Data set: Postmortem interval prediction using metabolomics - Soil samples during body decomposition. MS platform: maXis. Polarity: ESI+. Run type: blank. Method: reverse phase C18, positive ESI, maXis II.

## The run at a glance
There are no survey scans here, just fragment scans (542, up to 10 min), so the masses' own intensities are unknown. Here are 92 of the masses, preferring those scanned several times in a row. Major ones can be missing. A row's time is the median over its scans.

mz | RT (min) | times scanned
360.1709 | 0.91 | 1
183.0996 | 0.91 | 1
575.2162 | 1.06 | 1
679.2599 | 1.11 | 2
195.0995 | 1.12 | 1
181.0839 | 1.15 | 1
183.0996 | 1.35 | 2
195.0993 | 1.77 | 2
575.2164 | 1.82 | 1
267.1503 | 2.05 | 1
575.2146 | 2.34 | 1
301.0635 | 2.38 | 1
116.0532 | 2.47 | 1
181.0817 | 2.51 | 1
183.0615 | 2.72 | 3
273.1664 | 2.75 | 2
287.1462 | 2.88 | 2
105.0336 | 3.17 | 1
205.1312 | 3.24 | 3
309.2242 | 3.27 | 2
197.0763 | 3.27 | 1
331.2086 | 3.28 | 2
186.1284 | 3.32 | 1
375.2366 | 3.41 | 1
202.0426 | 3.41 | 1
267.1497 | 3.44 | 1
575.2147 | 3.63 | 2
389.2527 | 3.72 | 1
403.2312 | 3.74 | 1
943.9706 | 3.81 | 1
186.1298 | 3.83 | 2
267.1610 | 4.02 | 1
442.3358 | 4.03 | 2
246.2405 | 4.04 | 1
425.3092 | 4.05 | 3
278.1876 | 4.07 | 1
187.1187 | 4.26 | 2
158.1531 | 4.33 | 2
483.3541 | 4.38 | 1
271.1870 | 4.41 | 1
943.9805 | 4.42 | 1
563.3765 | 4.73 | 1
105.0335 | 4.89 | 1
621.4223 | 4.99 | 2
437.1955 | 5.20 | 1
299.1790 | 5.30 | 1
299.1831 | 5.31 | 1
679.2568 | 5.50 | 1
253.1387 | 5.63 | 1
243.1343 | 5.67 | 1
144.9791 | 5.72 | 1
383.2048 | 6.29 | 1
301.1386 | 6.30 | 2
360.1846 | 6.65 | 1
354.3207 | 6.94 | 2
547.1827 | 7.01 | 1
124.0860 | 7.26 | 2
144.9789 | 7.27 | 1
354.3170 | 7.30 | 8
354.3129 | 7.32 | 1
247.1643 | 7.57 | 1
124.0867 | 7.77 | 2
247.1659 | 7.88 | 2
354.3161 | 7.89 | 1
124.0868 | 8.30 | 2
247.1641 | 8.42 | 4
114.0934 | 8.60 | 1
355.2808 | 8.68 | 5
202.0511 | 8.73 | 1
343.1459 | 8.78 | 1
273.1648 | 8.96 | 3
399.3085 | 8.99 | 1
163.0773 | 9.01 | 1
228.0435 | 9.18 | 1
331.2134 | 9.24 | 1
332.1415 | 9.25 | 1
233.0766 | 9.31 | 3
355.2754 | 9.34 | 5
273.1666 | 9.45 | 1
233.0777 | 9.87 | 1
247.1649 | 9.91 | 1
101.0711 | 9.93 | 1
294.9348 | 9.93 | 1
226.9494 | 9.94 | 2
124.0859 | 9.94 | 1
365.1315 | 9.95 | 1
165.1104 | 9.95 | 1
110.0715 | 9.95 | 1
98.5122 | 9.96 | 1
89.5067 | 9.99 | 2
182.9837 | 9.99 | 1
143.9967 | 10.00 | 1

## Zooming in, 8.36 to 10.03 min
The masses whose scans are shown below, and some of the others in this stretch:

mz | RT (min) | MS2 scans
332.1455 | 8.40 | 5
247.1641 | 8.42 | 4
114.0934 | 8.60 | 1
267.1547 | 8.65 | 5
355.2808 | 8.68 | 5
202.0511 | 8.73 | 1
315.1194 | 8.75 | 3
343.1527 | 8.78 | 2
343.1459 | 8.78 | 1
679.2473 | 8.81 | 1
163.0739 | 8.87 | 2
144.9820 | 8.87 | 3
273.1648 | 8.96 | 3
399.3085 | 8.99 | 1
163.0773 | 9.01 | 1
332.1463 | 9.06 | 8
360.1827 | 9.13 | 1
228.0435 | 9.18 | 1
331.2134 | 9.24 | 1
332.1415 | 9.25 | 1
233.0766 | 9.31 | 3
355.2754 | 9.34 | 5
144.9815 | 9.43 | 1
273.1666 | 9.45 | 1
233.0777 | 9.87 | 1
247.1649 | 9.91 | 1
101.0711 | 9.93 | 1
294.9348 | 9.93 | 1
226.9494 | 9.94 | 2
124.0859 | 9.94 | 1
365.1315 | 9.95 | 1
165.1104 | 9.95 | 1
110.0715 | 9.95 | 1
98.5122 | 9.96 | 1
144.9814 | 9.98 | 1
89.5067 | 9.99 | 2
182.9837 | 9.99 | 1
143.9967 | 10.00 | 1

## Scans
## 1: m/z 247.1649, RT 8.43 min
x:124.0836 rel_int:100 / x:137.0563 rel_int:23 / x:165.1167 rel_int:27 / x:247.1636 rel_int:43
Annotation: Tentative composition C12H19N6+. A better scan would help confirm this.

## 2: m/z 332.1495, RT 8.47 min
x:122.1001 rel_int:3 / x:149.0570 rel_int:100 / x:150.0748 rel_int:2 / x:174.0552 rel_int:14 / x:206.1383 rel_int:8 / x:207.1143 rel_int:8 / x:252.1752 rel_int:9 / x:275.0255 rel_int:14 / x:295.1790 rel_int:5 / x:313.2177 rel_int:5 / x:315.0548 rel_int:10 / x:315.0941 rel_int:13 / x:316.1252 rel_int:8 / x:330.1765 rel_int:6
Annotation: Ion formula C18H22NO5+; adduct and structure open. A better scan would help confirm this.

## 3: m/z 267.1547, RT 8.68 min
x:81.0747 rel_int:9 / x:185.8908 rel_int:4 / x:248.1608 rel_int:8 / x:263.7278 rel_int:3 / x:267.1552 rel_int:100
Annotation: Tentative composition C13H24NaO4+. A better scan would help confirm this.

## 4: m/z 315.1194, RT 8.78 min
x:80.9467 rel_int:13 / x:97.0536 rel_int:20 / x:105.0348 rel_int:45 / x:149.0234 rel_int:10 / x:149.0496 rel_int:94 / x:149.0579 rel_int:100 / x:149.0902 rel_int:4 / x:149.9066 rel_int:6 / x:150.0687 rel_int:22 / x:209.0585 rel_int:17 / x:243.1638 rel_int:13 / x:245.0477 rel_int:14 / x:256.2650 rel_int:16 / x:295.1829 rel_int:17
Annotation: [M+H]+ of C18H18O5; best candidate, uncertain: Diethylene glycol dibenzoate, O=C(OCCOCCOC(=O)c1ccccc1)c1ccccc1.

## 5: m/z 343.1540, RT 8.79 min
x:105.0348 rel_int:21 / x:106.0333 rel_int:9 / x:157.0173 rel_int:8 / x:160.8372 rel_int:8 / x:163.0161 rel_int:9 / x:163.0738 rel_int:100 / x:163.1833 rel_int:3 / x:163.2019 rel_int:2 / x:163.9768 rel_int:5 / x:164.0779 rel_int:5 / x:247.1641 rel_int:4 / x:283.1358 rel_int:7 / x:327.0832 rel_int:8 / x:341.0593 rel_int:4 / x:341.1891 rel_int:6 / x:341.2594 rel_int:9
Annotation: Likely Di(propylene glycol) dibenzoate, CC(COCC(C)OC(=O)c1ccccc1)OC(=O)c1ccccc1 (C20H22O5, [M+H]+). Estimated probability 0.83.
Peak assignments: 105.0348 C7H5O+ benzoyl; 163.0738 C10H11O2+ (*CC(C)OC(=O)c1ccccc1); 283.1358 C18H19O3+ (C2H4O2 lost)
Candidates for C20H22O5 [M+H]+, with the chance of each: Di(propylene glycol) dibenzoate, CC(COCC(C)OC(=O)c1ccccc1)OC(=O)c1ccccc1 83%; 3-(3-benzoyloxypropoxy)propyl benzoate, O=C(OCCCOCCCOC(=O)c1ccccc1)c1ccccc1 4%; not listed 13%

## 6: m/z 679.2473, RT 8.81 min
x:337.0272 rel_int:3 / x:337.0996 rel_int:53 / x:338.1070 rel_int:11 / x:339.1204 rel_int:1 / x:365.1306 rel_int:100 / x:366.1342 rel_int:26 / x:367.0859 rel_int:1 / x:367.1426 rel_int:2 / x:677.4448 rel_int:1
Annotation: Formula candidates: C29H43O18+ 0.09.

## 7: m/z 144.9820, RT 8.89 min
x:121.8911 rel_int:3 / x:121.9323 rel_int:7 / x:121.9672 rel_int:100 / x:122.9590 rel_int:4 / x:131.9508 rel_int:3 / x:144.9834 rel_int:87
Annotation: Tentative composition C5H2N2NaS+. A better scan would help confirm this. Much of the strong signal is not assigned to this ion.

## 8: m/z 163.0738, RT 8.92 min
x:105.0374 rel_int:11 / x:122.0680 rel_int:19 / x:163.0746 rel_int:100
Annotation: Ion formula C10H11O2+; adduct and structure open. A better scan would help confirm this.

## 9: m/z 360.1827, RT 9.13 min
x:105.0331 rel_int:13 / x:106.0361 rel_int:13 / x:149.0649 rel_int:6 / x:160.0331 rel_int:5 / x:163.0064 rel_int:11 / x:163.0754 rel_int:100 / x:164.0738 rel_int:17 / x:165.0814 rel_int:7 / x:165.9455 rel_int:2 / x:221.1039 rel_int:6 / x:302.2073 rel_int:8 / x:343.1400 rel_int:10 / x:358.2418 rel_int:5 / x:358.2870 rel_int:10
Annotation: [M+NH4]+ of C20H22O5; probably Di(propylene glycol) dibenzoate, CC(COCC(C)OC(=O)c1ccccc1)OC(=O)c1ccccc1 or a near isomer. A better scan would help confirm this. Estimated probability 0.79.
Peak assignments: 105.0331 C7H5O+; 163.0754 C10H11O2+ (C10H15NO3 lost)
Candidates for C20H22O5 [M+NH4]+, with the chance of each: Di(propylene glycol) dibenzoate, CC(COCC(C)OC(=O)c1ccccc1)OC(=O)c1ccccc1 46%; 2-(2-benzoyloxypropoxy)propyl benzoate, CC(COC(=O)c1ccccc1)OCC(C)OC(=O)c1ccccc1 19%; 2-(1-benzoyloxypropan-2-yloxy)propyl benzoate, CC(COC(=O)c1ccccc1)OC(C)COC(=O)c1ccccc1 9%; 3-(3-benzoyloxypropoxy)propyl benzoate, O=C(OCCCOCCCOC(=O)c1ccccc1)c1ccccc1 8%; not listed 18%

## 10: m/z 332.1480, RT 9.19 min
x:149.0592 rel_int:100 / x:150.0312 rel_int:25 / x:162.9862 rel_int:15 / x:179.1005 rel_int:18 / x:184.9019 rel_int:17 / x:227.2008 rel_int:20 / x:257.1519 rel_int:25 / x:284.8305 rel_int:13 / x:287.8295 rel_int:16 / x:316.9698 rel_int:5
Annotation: Ion formula C18H22NO5+; adduct and structure open. A better scan would help confirm this. Estimated probability 0.94.
Peak assignments: 149.0592 C9H9O2+ (C9H13NO3 lost); 257.1519 C17H21O2+ (CHNO3 lost)

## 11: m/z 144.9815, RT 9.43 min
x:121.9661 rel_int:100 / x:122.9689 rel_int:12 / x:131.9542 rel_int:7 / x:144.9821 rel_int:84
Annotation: Likely inorganic or metal-containing ion. Estimated probability 0.80.

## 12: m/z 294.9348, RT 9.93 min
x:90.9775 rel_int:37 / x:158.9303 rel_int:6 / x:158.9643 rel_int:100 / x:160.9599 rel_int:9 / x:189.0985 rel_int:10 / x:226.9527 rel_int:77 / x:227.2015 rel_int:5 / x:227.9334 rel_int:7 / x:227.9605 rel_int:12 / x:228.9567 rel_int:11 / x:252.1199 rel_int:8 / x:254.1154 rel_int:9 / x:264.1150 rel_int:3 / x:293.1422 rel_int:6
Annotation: Probably not a sample metabolite as such: salt cluster ion, C4H4O8Na5+. A better scan would help confirm this. Estimated probability 0.94.

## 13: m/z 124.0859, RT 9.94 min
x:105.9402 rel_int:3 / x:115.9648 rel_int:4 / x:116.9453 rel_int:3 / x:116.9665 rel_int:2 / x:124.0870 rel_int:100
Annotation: Likely inorganic or metal-containing ion. A better scan would help confirm this. Estimated probability 0.74.

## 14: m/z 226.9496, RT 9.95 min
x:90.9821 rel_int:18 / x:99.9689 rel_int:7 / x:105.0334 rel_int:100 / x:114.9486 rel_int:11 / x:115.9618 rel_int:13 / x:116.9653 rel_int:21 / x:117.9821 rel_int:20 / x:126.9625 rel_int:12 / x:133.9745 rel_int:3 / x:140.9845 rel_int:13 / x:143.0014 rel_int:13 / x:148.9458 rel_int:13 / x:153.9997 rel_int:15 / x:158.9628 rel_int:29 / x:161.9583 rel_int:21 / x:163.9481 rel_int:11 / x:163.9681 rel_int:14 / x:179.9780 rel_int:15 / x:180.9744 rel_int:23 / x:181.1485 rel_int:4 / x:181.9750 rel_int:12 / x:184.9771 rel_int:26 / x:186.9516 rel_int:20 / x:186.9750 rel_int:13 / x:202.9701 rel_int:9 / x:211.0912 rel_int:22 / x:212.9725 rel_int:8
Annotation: Likely salt cluster ion. A better scan would help confirm this. Estimated probability 0.72.

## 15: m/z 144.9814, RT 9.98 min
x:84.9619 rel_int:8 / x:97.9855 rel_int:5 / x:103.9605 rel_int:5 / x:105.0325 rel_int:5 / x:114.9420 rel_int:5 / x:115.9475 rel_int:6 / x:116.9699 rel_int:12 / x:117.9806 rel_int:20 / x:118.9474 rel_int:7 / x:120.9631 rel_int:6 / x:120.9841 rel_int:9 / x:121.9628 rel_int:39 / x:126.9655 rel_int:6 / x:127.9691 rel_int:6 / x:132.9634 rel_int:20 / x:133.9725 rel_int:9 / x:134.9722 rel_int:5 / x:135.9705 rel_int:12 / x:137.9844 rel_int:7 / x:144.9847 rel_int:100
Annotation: Tentative composition C5H2N2NaS+. A better scan would help confirm this. Much of the strong signal is not assigned to this ion.

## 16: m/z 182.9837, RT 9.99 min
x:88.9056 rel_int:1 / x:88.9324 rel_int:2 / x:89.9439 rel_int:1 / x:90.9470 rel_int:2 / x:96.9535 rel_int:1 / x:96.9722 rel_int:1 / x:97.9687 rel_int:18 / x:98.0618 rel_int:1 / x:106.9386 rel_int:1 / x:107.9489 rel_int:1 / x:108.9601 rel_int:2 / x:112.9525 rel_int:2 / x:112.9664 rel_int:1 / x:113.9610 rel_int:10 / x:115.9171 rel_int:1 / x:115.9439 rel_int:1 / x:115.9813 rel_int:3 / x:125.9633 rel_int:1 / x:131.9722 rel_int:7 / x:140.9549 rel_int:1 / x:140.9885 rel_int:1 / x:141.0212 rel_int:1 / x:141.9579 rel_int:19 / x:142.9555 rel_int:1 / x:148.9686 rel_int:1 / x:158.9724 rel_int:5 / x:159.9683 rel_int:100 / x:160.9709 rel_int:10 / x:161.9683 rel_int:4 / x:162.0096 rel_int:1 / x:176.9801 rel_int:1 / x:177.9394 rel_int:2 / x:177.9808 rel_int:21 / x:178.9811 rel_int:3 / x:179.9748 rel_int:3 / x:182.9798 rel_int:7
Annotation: Likely inorganic or metal-containing ion. Estimated probability 0.80.

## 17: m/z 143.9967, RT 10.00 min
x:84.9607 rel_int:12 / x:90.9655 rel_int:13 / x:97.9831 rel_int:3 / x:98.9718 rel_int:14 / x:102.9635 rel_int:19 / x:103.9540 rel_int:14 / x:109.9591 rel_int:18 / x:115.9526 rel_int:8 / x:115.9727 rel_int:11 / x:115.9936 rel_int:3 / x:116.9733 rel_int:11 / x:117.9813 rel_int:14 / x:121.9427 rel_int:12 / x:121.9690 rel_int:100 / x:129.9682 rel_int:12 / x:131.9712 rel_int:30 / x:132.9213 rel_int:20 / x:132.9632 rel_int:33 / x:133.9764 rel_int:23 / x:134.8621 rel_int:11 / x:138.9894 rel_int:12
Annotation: Likely inorganic or metal-containing ion. A better scan would help confirm this. Estimated probability 0.73.

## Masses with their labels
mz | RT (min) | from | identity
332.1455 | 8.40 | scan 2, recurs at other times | probably C18H22NO5+ (perhaps background, or a peak's tail)
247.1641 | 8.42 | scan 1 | tentatively C12H19N6+
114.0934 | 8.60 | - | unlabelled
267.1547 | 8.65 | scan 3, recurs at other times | tentatively C13H24NaO4+ (perhaps background, or a peak's tail)
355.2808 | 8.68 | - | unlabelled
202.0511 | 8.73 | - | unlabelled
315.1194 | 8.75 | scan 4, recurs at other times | tentatively Diethylene glycol dibenzoate, C18H18O5 [M+H]+, usually a lab contaminant (perhaps background, or a peak's tail)
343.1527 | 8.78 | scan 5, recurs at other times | likely Di(propylene glycol) dibenzoate, C20H22O5 [M+H]+, usually a lab contaminant (perhaps background, or a peak's tail)
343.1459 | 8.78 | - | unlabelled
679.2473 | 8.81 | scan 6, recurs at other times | unlabelled (perhaps background, or a peak's tail)
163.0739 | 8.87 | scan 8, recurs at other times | probably C10H11O2+ (perhaps background, or a peak's tail)
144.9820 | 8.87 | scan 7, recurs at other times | tentatively C5H2N2NaS+ (the spectrum may be mixed) (perhaps background, or a peak's tail)
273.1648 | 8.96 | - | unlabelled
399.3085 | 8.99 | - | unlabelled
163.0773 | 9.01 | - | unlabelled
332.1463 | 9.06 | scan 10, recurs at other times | probably C18H22NO5+ (perhaps background, or a peak's tail)
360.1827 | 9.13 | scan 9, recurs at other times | likely Di(propylene glycol) dibenzoate or an isomer, C20H22O5 [M+NH4]+, usually a lab contaminant (perhaps background, or a peak's tail)
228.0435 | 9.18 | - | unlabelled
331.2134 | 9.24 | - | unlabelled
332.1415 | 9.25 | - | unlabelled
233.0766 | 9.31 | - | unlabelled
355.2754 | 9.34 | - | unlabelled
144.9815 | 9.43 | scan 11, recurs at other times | probably an inorganic or metal-containing ion (perhaps background, or a peak's tail)
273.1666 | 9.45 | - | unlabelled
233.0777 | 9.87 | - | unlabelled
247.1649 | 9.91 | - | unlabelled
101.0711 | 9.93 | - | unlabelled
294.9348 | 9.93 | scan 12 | probably a salt cluster ion
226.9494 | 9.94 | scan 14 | probably a salt cluster ion
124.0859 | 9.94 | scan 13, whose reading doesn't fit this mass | unlabelled
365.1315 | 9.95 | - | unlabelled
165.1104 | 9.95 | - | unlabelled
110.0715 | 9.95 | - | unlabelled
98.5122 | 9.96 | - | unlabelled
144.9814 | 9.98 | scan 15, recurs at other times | tentatively C5H2N2NaS+ (the spectrum may be mixed) (perhaps background, or a peak's tail)
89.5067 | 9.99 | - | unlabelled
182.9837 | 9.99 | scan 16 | probably an inorganic or metal-containing ion
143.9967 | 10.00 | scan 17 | probably an inorganic or metal-containing ion